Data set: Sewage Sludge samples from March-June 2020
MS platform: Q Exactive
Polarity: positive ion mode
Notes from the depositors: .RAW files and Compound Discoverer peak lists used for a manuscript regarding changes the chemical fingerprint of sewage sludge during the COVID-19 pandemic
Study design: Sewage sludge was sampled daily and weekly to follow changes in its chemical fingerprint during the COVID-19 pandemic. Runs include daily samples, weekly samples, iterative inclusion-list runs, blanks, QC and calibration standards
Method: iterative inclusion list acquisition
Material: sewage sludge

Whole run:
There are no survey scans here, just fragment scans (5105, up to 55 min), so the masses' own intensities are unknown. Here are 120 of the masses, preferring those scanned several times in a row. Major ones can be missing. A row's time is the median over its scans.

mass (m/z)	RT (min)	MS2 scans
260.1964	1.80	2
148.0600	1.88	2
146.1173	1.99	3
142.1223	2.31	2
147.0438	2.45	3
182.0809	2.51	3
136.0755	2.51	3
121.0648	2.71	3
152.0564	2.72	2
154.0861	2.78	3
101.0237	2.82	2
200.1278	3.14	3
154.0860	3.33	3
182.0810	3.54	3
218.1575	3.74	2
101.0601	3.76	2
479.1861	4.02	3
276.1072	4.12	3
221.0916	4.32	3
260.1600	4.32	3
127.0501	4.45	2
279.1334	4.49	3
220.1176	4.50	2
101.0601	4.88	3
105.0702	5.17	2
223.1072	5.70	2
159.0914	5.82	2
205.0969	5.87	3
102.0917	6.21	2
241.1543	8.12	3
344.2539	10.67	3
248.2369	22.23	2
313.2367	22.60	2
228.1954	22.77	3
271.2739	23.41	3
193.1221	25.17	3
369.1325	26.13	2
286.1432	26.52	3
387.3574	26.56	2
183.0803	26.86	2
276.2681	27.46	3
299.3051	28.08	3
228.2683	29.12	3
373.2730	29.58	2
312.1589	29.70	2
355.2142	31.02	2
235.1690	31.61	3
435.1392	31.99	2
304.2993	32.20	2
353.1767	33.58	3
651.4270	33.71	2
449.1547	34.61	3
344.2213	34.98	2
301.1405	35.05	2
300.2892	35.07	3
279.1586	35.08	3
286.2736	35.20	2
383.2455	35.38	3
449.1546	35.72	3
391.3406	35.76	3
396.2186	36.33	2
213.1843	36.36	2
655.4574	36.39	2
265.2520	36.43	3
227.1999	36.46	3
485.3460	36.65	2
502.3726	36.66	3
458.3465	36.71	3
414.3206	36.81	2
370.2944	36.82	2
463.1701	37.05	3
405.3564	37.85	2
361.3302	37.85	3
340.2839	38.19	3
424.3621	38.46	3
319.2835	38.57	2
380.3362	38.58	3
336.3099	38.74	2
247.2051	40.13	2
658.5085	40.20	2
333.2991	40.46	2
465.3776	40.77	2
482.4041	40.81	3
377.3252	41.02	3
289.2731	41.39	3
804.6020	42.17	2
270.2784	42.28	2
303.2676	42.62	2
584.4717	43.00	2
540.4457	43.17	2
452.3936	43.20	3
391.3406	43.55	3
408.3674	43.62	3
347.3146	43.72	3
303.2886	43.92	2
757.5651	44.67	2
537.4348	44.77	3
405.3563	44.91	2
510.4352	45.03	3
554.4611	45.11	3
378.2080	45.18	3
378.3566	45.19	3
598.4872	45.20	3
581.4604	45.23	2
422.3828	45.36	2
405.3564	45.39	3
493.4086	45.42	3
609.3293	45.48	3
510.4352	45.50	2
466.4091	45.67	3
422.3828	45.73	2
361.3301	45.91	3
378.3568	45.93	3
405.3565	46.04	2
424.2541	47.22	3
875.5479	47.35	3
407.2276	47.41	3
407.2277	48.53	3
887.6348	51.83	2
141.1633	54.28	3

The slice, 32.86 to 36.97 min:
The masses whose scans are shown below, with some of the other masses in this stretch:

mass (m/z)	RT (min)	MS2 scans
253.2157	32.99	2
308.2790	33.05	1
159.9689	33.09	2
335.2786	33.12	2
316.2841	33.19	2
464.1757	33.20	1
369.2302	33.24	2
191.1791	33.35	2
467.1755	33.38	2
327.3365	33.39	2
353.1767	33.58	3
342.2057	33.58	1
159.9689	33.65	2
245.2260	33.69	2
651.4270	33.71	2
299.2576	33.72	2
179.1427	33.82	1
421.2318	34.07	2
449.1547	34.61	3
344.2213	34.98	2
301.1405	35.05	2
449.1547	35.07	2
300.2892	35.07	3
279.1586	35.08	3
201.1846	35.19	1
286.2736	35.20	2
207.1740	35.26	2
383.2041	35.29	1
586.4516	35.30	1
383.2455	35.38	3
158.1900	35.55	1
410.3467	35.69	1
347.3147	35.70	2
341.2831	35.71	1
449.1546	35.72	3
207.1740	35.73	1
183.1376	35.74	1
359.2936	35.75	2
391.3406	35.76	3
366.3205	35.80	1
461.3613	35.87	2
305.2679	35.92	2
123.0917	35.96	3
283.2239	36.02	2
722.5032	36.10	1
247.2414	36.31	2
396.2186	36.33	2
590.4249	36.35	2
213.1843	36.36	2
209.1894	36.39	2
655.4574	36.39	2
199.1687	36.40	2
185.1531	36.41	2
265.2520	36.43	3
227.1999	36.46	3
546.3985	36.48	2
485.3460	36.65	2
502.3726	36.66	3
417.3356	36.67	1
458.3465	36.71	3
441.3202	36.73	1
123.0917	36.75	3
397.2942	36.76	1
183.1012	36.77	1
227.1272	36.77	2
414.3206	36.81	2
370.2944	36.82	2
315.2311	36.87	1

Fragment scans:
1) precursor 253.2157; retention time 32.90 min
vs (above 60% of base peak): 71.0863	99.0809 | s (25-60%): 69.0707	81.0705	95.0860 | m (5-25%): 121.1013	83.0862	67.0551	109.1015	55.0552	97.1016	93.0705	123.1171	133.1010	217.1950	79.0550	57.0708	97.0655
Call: Ion formula C16H29O2+; adduct and structure open. Estimated probability 1.00. Likely class: Fatty Acyls.
Assigned peaks:
- 55.0552 C4H7+
- 57.0708 C4H9+
- 67.0551 C5H7+
- 69.0707 C5H9+
- 71.0863 C5H11+
- 79.0550 C6H7+
- 81.0705 C6H9+
- 83.0862 C6H11+
- 93.0705 C7H9+
- 95.0860 C7H11+
- 97.0655 C6H9O+
- 97.1016 C7H13+
- 99.0809 C6H11O+
- 109.1015 C8H13+
- 121.1013 C9H13+
- 123.1171 C9H15+
- 133.1010 C10H13+
- 217.1950 C16H25+
Ranked candidates for C16H30O3 [M+H-H2O]+:
- 11-Oxohexadecanoic acid, CCCCCC(=O)CCCCCCCCCC(=O)O 0.39
- something else 0.61

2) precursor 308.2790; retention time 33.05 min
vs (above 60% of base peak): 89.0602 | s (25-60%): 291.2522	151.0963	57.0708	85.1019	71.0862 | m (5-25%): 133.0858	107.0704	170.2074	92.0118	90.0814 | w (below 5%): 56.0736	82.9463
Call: C16H38NO4+; most likely C16H34O4 as [M+NH4]+. No structure assigned. Estimated probability 0.96. Likely class: Organooxygen compounds.
Assigned peaks:
- 57.0708 C4H9+
- 71.0862 C5H11+
- 85.1019 C6H13+
- 107.0704 C4H11O3+
- 151.0963 C6H15O4+
Ranked candidates for C16H34O4 [M+NH4]+:
- 2-[2-(2-decoxyethoxy)ethoxy]ethanol, CCCCCCCCCCOCCOCCOCCO 0.49
- 2-[2-[2-(8-methylnonoxy)ethoxy]ethoxy]ethanol, CC(C)CCCCCCCOCCOCCOCCO 0.14
- 2-[2-[2-(3-methylnonoxy)ethoxy]ethoxy]ethanol, CCCCCCC(C)CCOCCOCCOCCO 0.06
- 2-[2-[2-(7-methylnonoxy)ethoxy]ethoxy]ethanol, CCC(C)CCCCCCOCCOCCOCCO 0.04
- something else 0.27

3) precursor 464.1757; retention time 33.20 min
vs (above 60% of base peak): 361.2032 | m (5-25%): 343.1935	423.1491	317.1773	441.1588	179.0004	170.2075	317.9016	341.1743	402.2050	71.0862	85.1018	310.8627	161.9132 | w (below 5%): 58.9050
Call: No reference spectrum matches. Formula: undetermined. Fragments with one fitting formula: 85.1018 C6H13+, 71.0862 C5H11+.

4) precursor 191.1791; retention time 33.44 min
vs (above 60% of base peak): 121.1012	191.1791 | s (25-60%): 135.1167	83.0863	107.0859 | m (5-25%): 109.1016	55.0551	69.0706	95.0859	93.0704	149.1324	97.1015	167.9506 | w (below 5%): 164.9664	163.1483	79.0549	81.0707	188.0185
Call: Ion formula C14H23+; adduct and structure open. Estimated probability 1.00.
Assigned peaks:
- 55.0551 C4H7+
- 69.0706 C5H9+
- 79.0549 C6H7+
- 83.0863 C6H11+
- 93.0704 C7H9+
- 95.0859 C7H11+
- 97.1015 C7H13+
- 107.0859 C8H11+
- 109.1016 C8H13+
- 121.1012 C9H13+
- 135.1167 C10H15+
- 149.1324 C11H17+
- 163.1483 C12H19+
- 191.1791 C14H23+ (precursor)

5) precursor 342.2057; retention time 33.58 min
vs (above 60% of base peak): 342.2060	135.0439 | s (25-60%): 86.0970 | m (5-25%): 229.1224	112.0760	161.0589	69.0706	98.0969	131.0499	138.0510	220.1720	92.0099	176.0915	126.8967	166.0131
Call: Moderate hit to Pipernonaline, O=C(C=CCCCCC=Cc1ccc2c(c1)OCO2)N1CCCCC1; C21H27NO3 as [M+H]+. The formula is firmer than the structure. Belongs to Benzodioxoles.
Assigned peaks:
- 69.0706 C5H9+
- 86.0970 C5H12N+
- 98.0969 C6H12N+
- 112.0760 C6H10NO+
- 131.0499 C9H7O+
- 135.0439 C8H7O2+
- 229.1224 C15H17O2+
- 342.2060 C21H28NO3+ (precursor)

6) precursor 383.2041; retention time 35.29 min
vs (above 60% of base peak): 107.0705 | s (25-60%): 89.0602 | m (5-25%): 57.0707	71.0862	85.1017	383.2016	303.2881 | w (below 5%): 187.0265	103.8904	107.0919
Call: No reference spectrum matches. Formula: undetermined. Fragments with one fitting formula: 107.0705 C4H11O3+, 89.0602 C4H9O2+, 85.1017 C6H13+.

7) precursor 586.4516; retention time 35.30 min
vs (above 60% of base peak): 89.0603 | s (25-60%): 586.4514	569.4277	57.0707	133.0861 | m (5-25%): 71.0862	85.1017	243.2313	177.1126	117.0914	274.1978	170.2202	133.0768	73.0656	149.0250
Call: Tentatively CCCCCCCCCCCOCCOCCOCCOCCOCCOCCOCCOCCOCCO or a related isomer (C29H60O10, [M+NH4]+). Estimated probability 0.59. Likely class: Organooxygen compounds.
Assigned peaks:
- 57.0707 C4H9+
- 71.0862 C5H11+
- 73.0656 C4H9O+
- 85.1017 C6H13+
- 89.0603 C4H9O2+
- 117.0914 C6H13O2+
- 133.0861 C6H13O3+
- 177.1126 C8H17O4+
- 569.4277 C29H61O10+
- 586.4514 C29H64NO10+ (precursor)

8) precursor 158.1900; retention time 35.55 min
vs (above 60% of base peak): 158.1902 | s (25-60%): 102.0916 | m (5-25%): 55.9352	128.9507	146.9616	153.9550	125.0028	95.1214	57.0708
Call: Tentative composition C10H24N+.

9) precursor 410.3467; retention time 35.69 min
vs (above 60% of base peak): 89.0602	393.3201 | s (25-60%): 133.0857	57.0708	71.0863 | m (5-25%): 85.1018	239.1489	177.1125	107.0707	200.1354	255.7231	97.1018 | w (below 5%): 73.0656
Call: Tentatively 2-[2-[2-[2-(2-undecoxyethoxy)ethoxy]ethoxy]ethoxy]ethanol, CCCCCCCCCCCOCCOCCOCCOCCOCCO or a related isomer (C21H44O6, [M+NH4]+). Estimated probability 0.57. Likely class: Organooxygen compounds.
Assigned peaks:
- 57.0708 C4H9+
- 71.0863 C5H11+
- 73.0656 C4H9O+
- 85.1018 C6H13+
- 97.1018 C7H13+
- 107.0707 C4H11O3+
- 239.1489 C10H23O6+

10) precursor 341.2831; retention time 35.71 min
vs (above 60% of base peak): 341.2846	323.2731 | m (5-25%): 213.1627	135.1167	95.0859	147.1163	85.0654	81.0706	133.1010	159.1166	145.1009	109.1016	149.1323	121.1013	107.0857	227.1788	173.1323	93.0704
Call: Ion formula C24H37O+; adduct and structure open. Estimated probability 1.00. Likely class: Steroids and steroid derivatives.
Assigned peaks:
- 81.0706 C6H9+
- 85.0654 C5H9O+
- 93.0704 C7H9+
- 95.0859 C7H11+
- 107.0857 C8H11+
- 109.1016 C8H13+
- 121.1013 C9H13+
- 133.1010 C10H13+
- 135.1167 C10H15+
- 145.1009 C11H13+
- 147.1163 C11H15+
- 149.1323 C11H17+
- 159.1166 C12H15+
- 173.1323 C13H17+
- 341.2846 C24H37O+ (precursor)
Ranked candidates:
- CC(CCC=O)C1CCC2C3CCC4CC(O)CCC4(C)C3=CCC12C as [M+H-H2O]+ 0.04
- CC(=O)CCCC1CCC2C3CC=C4CC(O)CCC4(C)C3CCC12C as [M+H-H2O]+ 0.03
- Lithocholic acid, CC(CCC(=O)O)C1CCC2C3CCC4CC(O)CCC4(C)C3CCC12C as [M+H-2H2O]+ 0.03
- something else 0.90

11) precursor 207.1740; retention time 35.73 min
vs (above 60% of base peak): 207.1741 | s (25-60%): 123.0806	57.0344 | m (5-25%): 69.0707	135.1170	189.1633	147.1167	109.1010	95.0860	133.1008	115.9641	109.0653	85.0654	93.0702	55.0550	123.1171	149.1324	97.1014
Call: Tentatively 1-(2,6,6-Trimethyl-1-cyclohexen-1-yl)-1-penten-3-one, CCC(=O)C=CC1=C(C)CCCC1(C)C (C14H22O, [M+H]+). Estimated probability 0.59.
Assigned peaks:
- 55.0550 C4H7+
- 57.0344 C3H5O+
- 69.0707 C5H9+
- 85.0654 C5H9O+
- 93.0702 C7H9+
- 95.0860 C7H11+
- 97.1014 C7H13+
- 109.0653 C7H9O+
- 109.1010 C8H13+
- 123.0806 C8H11O+
- 123.1171 C9H15+
- 133.1008 C10H13+
- 135.1170 C10H15+
- 147.1167 C11H15+
- 149.1324 C11H17+
- 189.1633 C14H21+
- 207.1741 C14H23O+ (precursor)
Ranked candidates for C14H22O [M+H]+:
- 1-(2,6,6-Trimethyl-1-cyclohexen-1-yl)-1-penten-3-one, CCC(=O)C=CC1=C(C)CCCC1(C)C 0.59
- 6-(2,4,4-trimethylcyclopentylidene)hex-4-en-3-one, CCC(=O)C=CC=C1CC(C)(C)CC1C 0.06
- 1-(5,6,6-trimethylcyclohexen-1-yl)pent-1-en-3-one, CCC(=O)C=CC1=CCCC(C)C1(C)C 0.04
- something else 0.31

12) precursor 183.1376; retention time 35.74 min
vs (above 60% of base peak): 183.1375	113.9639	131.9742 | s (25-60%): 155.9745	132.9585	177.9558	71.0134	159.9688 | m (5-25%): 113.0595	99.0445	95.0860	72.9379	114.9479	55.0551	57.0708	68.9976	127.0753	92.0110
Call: Tentative composition C11H19O2+. The call may need more than this one scan. Some main peaks are unassigned, so the spectrum may be mixed.

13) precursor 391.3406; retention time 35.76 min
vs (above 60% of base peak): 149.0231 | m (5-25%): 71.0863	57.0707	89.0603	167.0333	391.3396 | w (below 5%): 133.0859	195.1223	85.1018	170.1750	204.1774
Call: C22H47O5+; most likely C22H46O5 as [M+H]+. No structure assigned.

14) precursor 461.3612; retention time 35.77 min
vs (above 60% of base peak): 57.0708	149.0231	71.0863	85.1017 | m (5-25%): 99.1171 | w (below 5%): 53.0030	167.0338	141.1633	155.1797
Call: Tentatively CC(C)CCCCCCCCOC(=O)c1ccccc1C(=O)OCCCCCCCC(C)C or a related isomer (C29H48O4, [M+H]+). Estimated probability 0.51. Likely class: Benzene and substituted derivatives.
Assigned peaks:
- 57.0708 C4H9+
- 71.0863 C5H11+
- 85.1017 C6H13+
- 99.1171 C7H15+
- 149.0231 C8H5O3+
Ranked candidates for C29H48O4 [M+H]+:
- CC(C)CCCCCCCCOC(=O)c1ccccc1C(=O)OCCCCCCCC(C)C 0.16
- 1-O-decyl 2-O-undecyl benzene-1,2-dicarboxylate, CCCCCCCCCCCOC(=O)c1ccccc1C(=O)OCCCCCCCCCC 0.08
- CC(C)CCCCCCCCCCOC(=O)c1ccccc1C(=O)OCCCCCC(C)C 0.05
- 1-O-decyl 2-O-(9-methyldecyl) benzene-1,2-dicarboxylate, CCCCCCCCCCOC(=O)c1ccccc1C(=O)OCCCCCCCCC(C)C 0.04
- 2-O-(8-methylnonyl) 1-O-undecyl benzene-1,2-dicarboxylate, CCCCCCCCCCCOC(=O)c1ccccc1C(=O)OCCCCCCCC(C)C 0.03
- something else 0.64

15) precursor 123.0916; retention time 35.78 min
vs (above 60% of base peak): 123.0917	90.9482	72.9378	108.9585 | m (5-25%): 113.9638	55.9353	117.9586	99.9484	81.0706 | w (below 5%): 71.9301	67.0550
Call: Likely inorganic or metal-containing ion. A better scan would help confirm this. Estimated probability 0.78.

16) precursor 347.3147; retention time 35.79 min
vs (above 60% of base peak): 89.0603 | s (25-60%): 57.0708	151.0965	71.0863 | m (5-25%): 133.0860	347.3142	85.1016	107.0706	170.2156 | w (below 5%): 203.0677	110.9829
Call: Tentatively 2-[2-(2-tetradecoxyethoxy)ethoxy]ethanol, CCCCCCCCCCCCCCOCCOCCOCCO or a related isomer (C20H42O4, [M+H]+). Estimated probability 0.53. Likely class: Organooxygen compounds.
Assigned peaks:
- 57.0708 C4H9+
- 71.0863 C5H11+
- 85.1016 C6H13+
- 107.0706 C4H11O3+
- 151.0965 C6H15O4+
- 347.3142 C20H43O4+ (precursor)
Ranked candidates for C20H42O4 [M+H]+:
- 2-[2-(2-tetradecoxyethoxy)ethoxy]ethanol, CCCCCCCCCCCCCCOCCOCCOCCO 0.41
- something else 0.59

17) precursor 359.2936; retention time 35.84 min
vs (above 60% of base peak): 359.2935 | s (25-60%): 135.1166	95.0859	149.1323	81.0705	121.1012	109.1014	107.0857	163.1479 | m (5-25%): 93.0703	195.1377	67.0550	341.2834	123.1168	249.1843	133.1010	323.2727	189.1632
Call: Likely Lithocholic acid, CC(CCC(=O)O)C1CCC2C3CCC4CC(O)CCC4(C)C3CCC12C or a close isomer (C24H40O3, [M+H-H2O]+). Estimated probability 0.84. Likely class: Steroids and steroid derivatives.
Assigned peaks:
- 67.0550 C5H7+
- 81.0705 C6H9+
- 93.0703 C7H9+
- 95.0859 C7H11+
- 107.0857 C8H11+
- 109.1014 C8H13+
- 121.1012 C9H13+
- 123.1168 C9H15+
- 133.1010 C10H13+
- 135.1166 C10H15+
- 149.1323 C11H17+
- 163.1479 C12H19+
- 195.1377 C12H19O2+
- 359.2935 C24H39O2+ (precursor)
Ranked candidates for C24H40O3 [M+H-H2O]+:
- Lithocholic acid, CC(CCC(=O)O)C1CCC2C3CCC4CC(O)CCC4(C)C3CCC12C 0.47
- CC(CCC(=O)O)C1CCC2C3CCC4CCCC(O)C4(C)C3CCC12C 0.04
- 7alpha-Hydroxy-5beta-cholan-24-oic Acid, CC(CCC(=O)O)C1CCC2C3C(O)CC4CCCCC4(C)C3CCC12C 0.03
- something else 0.46

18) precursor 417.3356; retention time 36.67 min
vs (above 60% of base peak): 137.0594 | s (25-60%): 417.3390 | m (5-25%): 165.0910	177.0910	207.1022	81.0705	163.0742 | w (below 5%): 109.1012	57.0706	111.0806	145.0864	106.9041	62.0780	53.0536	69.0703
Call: Ion formula C27H45O3+; adduct and structure open. Estimated probability 0.99.
Assigned peaks:
- 57.0706 C4H9+
- 81.0705 C6H9+
- 109.1012 C8H13+
- 111.0806 C7H11O+
- 137.0594 C8H9O2+
- 145.0864 C7H13O3+
- 165.0910 C10H13O2+
- 177.0910 C11H13O2+
- 207.1022 C12H15O3+
- 417.3390 C27H45O3+ (precursor)

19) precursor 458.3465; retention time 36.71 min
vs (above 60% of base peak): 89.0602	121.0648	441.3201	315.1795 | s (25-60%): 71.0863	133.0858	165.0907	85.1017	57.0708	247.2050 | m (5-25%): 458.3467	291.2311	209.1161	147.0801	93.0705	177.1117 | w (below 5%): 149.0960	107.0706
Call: Tentatively CCCCCCC(C)(C)c1ccc(OCCOCCOCCOCCOCCO)cc1 or a related isomer (C25H44O6, [M+NH4]+). Estimated probability 0.52. Likely class: Benzene and substituted derivatives.
Assigned peaks:
- 57.0708 C4H9+
- 71.0863 C5H11+
- 85.1017 C6H13+
- 93.0705 C7H9+
- 107.0706 C4H11O3+
- 121.0648 C8H9O+
- 147.0801 C10H11O+
- 149.0960 C10H13O+
- 165.0907 C10H13O2+
- 458.3467 C25H48NO6+ (precursor)
Ranked candidates for C25H44O6 [M+NH4]+:
- CCCCCCC(C)(C)c1ccc(OCCOCCOCCOCCOCCO)cc1 0.40
- CCCCCCCCCc1ccc(OCCOCCOCCOCCOCCO)cc1 0.12
- CCC(C)CCC(CC)c1ccc(OCCOCCOCCOCCOCCO)cc1 0.03
- something else 0.45

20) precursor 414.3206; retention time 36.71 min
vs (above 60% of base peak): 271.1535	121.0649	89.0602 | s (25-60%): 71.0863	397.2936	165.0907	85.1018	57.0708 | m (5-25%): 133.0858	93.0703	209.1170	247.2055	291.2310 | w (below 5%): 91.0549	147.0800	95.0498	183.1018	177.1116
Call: Ion formula C23H44NO5+; adduct and structure open. Estimated probability 1.00.
Assigned peaks:
- 57.0708 C4H9+
- 71.0863 C5H11+
- 85.1018 C6H13+
- 91.0549 C7H7+
- 93.0703 C7H9+
- 95.0498 C6H7O+
- 121.0649 C8H9O+
- 147.0800 C10H11O+
- 165.0907 C10H13O2+
- 209.1170 C12H17O3+

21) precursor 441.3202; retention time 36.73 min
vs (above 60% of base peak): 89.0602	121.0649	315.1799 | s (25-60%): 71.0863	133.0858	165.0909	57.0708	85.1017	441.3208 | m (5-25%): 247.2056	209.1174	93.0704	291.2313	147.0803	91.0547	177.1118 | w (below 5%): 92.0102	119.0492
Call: Comes out with scan 19, and together they fit one molecule, C25H44O6, as [M+NH4]+ there and [M+H]+ here. Tentatively CCCCCCC(C)(C)c1ccc(OCCOCCOCCOCCOCCO)cc1 or a related isomer (C25H44O6, [M+H]+). Estimated probability 0.51. Likely class: Benzene and substituted derivatives.
Assigned peaks:
- 57.0708 C4H9+
- 71.0863 C5H11+
- 85.1017 C6H13+
- 91.0547 C7H7+
- 93.0704 C7H9+
- 119.0492 C8H7O+
- 121.0649 C8H9O+
- 147.0803 C10H11O+
- 165.0909 C10H13O2+
- 209.1174 C12H17O3+
- 247.2056 C17H27O+
- 441.3208 C25H45O6+ (precursor)
Ranked candidates for C25H44O6 [M+H]+:
- CCCCCCC(C)(C)c1ccc(OCCOCCOCCOCCOCCO)cc1 0.16
- CCCCCCCCCc1ccc(OCCOCCOCCOCCOCCO)cc1 0.13
- something else 0.71

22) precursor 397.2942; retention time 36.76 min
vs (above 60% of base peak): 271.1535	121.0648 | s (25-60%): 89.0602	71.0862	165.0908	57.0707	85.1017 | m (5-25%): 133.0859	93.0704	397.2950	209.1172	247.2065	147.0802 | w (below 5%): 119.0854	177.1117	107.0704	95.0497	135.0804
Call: Ion formula C23H41O5+; adduct and structure open. Estimated probability 1.00.
Assigned peaks:
- 57.0707 C4H9+
- 71.0862 C5H11+
- 85.1017 C6H13+
- 93.0704 C7H9+
- 107.0704 C4H11O3+
- 119.0854 C9H11+
- 121.0648 C8H9O+
- 147.0802 C10H11O+
- 165.0908 C10H13O2+
- 209.1172 C12H17O3+
- 247.2065 C17H27O+
- 397.2950 C23H41O5+ (precursor)

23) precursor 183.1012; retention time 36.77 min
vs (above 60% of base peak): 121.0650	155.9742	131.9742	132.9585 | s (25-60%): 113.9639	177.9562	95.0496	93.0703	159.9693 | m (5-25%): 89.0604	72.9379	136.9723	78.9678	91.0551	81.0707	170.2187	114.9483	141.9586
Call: Tentatively 2-(2-phenoxyethoxy)ethanol, OCCOCCOc1ccccc1 (C10H14O3, [M+H]+). Some main peaks are unassigned, so the spectrum may be mixed.

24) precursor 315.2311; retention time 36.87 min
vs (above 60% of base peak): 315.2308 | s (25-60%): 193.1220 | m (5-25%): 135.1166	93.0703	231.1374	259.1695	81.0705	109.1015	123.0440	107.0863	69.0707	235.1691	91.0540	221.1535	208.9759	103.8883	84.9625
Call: C21H31O2+; most likely C21H30O2 as [M+H]+. No structure assigned. Estimated probability 0.90.
Assigned peaks:
- 69.0707 C5H9+
- 81.0705 C6H9+
- 91.0540 C7H7+
- 93.0703 C7H9+
- 107.0863 C8H11+
- 109.1015 C8H13+
- 123.0440 C7H7O2+
- 135.1166 C10H15+
- 193.1220 C12H17O2+
- 221.1535 C14H21O2+
- 235.1691 C15H23O2+
- 259.1695 C17H23O2+
- 315.2308 C21H31O2+ (precursor)
Ranked candidates for C21H30O2 [M+H]+:
- delta9-Tetrahydrocannabinol, CCCCCc1cc(O)c2c(c1)OC(C)(C)C1CCC(C)=CC21 0.10
- Cannabidiol, C=C(C)C1CCC(C)=CC1c1c(O)cc(CCCCC)cc1O 0.10
- Isotetrahydrocannabinol, C=C(C)C1CCC2(C)CC1c1c(O)cc(CCCCC)cc1O2 0.04
- C=C(C)C1CCC=C(C)C1c1c(O)cc(CCCCC)cc1O 0.04
- CC=CC1CCC(C)=CC1c1c(O)cc(CCCCC)cc1O 0.04
- something else 0.68

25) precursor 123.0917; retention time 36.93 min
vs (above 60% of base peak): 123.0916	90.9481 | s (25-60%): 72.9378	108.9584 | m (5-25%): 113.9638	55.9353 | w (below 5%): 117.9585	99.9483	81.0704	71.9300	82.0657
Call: Likely inorganic or metal-containing ion. A better scan would help confirm this. Estimated probability 0.78.

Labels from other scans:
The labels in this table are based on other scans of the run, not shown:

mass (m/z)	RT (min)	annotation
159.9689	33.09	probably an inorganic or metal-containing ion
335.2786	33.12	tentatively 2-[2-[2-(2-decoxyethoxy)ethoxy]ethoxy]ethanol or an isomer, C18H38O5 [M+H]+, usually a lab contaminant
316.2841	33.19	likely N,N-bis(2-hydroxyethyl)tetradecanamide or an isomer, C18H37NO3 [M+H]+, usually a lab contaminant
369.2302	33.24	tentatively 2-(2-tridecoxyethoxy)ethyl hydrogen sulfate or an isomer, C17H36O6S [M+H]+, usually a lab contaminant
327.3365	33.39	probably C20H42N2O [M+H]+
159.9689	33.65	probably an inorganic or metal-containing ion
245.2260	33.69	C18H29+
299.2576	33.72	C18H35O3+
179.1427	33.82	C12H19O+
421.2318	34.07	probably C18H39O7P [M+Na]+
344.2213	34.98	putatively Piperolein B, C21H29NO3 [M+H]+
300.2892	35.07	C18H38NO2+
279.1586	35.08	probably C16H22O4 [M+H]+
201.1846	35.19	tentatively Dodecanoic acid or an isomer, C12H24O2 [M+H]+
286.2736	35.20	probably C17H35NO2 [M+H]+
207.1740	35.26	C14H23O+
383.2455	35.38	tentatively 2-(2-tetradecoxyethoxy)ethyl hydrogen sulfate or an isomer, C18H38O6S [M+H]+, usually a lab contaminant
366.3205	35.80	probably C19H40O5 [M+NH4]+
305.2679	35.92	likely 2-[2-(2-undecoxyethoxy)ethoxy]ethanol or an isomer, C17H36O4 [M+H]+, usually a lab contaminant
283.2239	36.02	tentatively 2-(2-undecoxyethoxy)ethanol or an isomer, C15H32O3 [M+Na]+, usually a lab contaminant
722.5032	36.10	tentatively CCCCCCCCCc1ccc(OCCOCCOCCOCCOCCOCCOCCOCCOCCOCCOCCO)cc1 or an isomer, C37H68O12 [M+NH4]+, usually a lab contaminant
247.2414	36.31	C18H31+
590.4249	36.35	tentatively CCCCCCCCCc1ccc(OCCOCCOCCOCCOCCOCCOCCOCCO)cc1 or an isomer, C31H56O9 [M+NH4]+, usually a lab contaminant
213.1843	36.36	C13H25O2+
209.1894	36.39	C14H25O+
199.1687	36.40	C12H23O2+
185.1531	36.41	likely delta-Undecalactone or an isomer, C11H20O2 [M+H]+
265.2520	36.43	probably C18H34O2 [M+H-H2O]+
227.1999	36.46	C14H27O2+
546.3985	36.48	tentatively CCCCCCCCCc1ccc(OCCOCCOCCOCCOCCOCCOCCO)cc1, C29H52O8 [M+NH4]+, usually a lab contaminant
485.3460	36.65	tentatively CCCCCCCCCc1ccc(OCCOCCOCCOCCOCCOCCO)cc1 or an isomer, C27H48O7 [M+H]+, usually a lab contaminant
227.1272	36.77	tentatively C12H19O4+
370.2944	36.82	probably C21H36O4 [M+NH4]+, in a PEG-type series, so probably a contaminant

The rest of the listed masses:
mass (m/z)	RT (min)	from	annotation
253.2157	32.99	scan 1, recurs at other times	C16H29O2+ (perhaps background, or a peak's tail)
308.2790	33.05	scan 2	probably C16H34O4 [M+NH4]+
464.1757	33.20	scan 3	no label
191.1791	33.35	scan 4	C14H23+
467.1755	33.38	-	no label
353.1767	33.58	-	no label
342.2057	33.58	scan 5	tentatively Pipernonaline or an isomer, C21H27NO3 [M+H]+
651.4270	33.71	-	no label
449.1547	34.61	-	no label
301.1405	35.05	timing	probably [M+Na]+ of the molecule that gives 279.1586 (C16H22O4)
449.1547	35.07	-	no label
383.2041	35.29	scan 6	no label
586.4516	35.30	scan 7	tentatively CCCCCCCCCCCOCCOCCOCCOCCOCCOCCOCCOCCOCCO or an isomer, C29H60O10 [M+NH4]+, usually a lab contaminant
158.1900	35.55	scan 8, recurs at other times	tentatively C10H24N+ (perhaps background, or a peak's tail)
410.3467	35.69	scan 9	tentatively 2-[2-[2-[2-(2-undecoxyethoxy)ethoxy]ethoxy]ethoxy]ethanol or an isomer, C21H44O6 [M+NH4]+, usually a lab contaminant
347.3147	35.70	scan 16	tentatively 2-[2-(2-tetradecoxyethoxy)ethoxy]ethanol or an isomer, C20H42O4 [M+H]+, usually a lab contaminant
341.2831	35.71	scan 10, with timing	probably [M+H-2H2O]+ of the molecule that gives 359.2936 (likely Lithocholic acid or an isomer)
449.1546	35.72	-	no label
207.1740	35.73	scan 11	tentatively 1-(2,6,6-Trimethyl-1-cyclohexen-1-yl)-1-penten-3-one, C14H22O [M+H]+
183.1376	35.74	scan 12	tentatively C11H19O2+ (the spectrum may be mixed)
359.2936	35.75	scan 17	likely Lithocholic acid or an isomer, C24H40O3 [M+H-H2O]+
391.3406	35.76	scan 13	probably C22H46O5 [M+H]+
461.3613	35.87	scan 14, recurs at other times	tentatively CC(C)CCCCCCCCOC(=O)c1ccccc1C(=O)OCCCCCCCC(C)C or an isomer, C29H48O4 [M+H]+, usually a lab contaminant (perhaps background, or a peak's tail)
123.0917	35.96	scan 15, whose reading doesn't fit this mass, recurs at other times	no label (perhaps background, or a peak's tail)
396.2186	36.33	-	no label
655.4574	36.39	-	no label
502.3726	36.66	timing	probably [M+NH4]+ of the molecule that gives 485.3460 (tentatively CCCCCCCCCc1ccc(OCCOCCOCCOCCOCCOCCO)cc1 or an isomer), usually a lab contaminant
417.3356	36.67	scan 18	C27H45O3+
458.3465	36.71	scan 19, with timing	probably [M+NH4]+ of the molecule that gives 441.3202 (tentatively CCCCCCC(C)(C)c1ccc(OCCOCCOCCOCCOCCO)cc1 or an isomer), usually a lab contaminant
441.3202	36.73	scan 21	tentatively CCCCCCC(C)(C)c1ccc(OCCOCCOCCOCCOCCO)cc1 or an isomer, C25H44O6 [M+H]+, usually a lab contaminant
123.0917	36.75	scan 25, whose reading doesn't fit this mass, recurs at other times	no label (perhaps background, or a peak's tail)
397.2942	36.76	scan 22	C23H41O5+, in a PEG-type series, so probably a contaminant
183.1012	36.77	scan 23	tentatively 2-(2-phenoxyethoxy)ethanol, C10H14O3 [M+H]+ (the spectrum may be mixed), usually a lab contaminant
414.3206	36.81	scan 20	C23H44NO5+, in a PEG-type series, so probably a contaminant
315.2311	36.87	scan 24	probably C21H30O2 [M+H]+

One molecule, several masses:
- At 35.08 min, 2 masses probably come from one molecule, C16H22O4: 279.1586 [M+H]+ and 301.1405 [M+Na]+.
- At 35.75 min, 2 masses probably come from one molecule, likely Lithocholic acid or an isomer (C24H40O3): 359.2936 [M+H-H2O]+ and 341.2831 [M+H-2H2O]+.
- At 36.65 min, 2 masses probably come from one molecule, tentatively CCCCCCCCCc1ccc(OCCOCCOCCOCCOCCOCCO)cc1 or an isomer (C27H48O7), usually a lab contaminant: 485.3460 [M+H]+ and 502.3726 [M+NH4]+.
- At 36.73 min, 2 masses probably come from one molecule, tentatively CCCCCCC(C)(C)c1ccc(OCCOCCOCCOCCOCCO)cc1 or an isomer (C25H44O6), usually a lab contaminant: 441.3202 [M+H]+ and 458.3465 [M+NH4]+.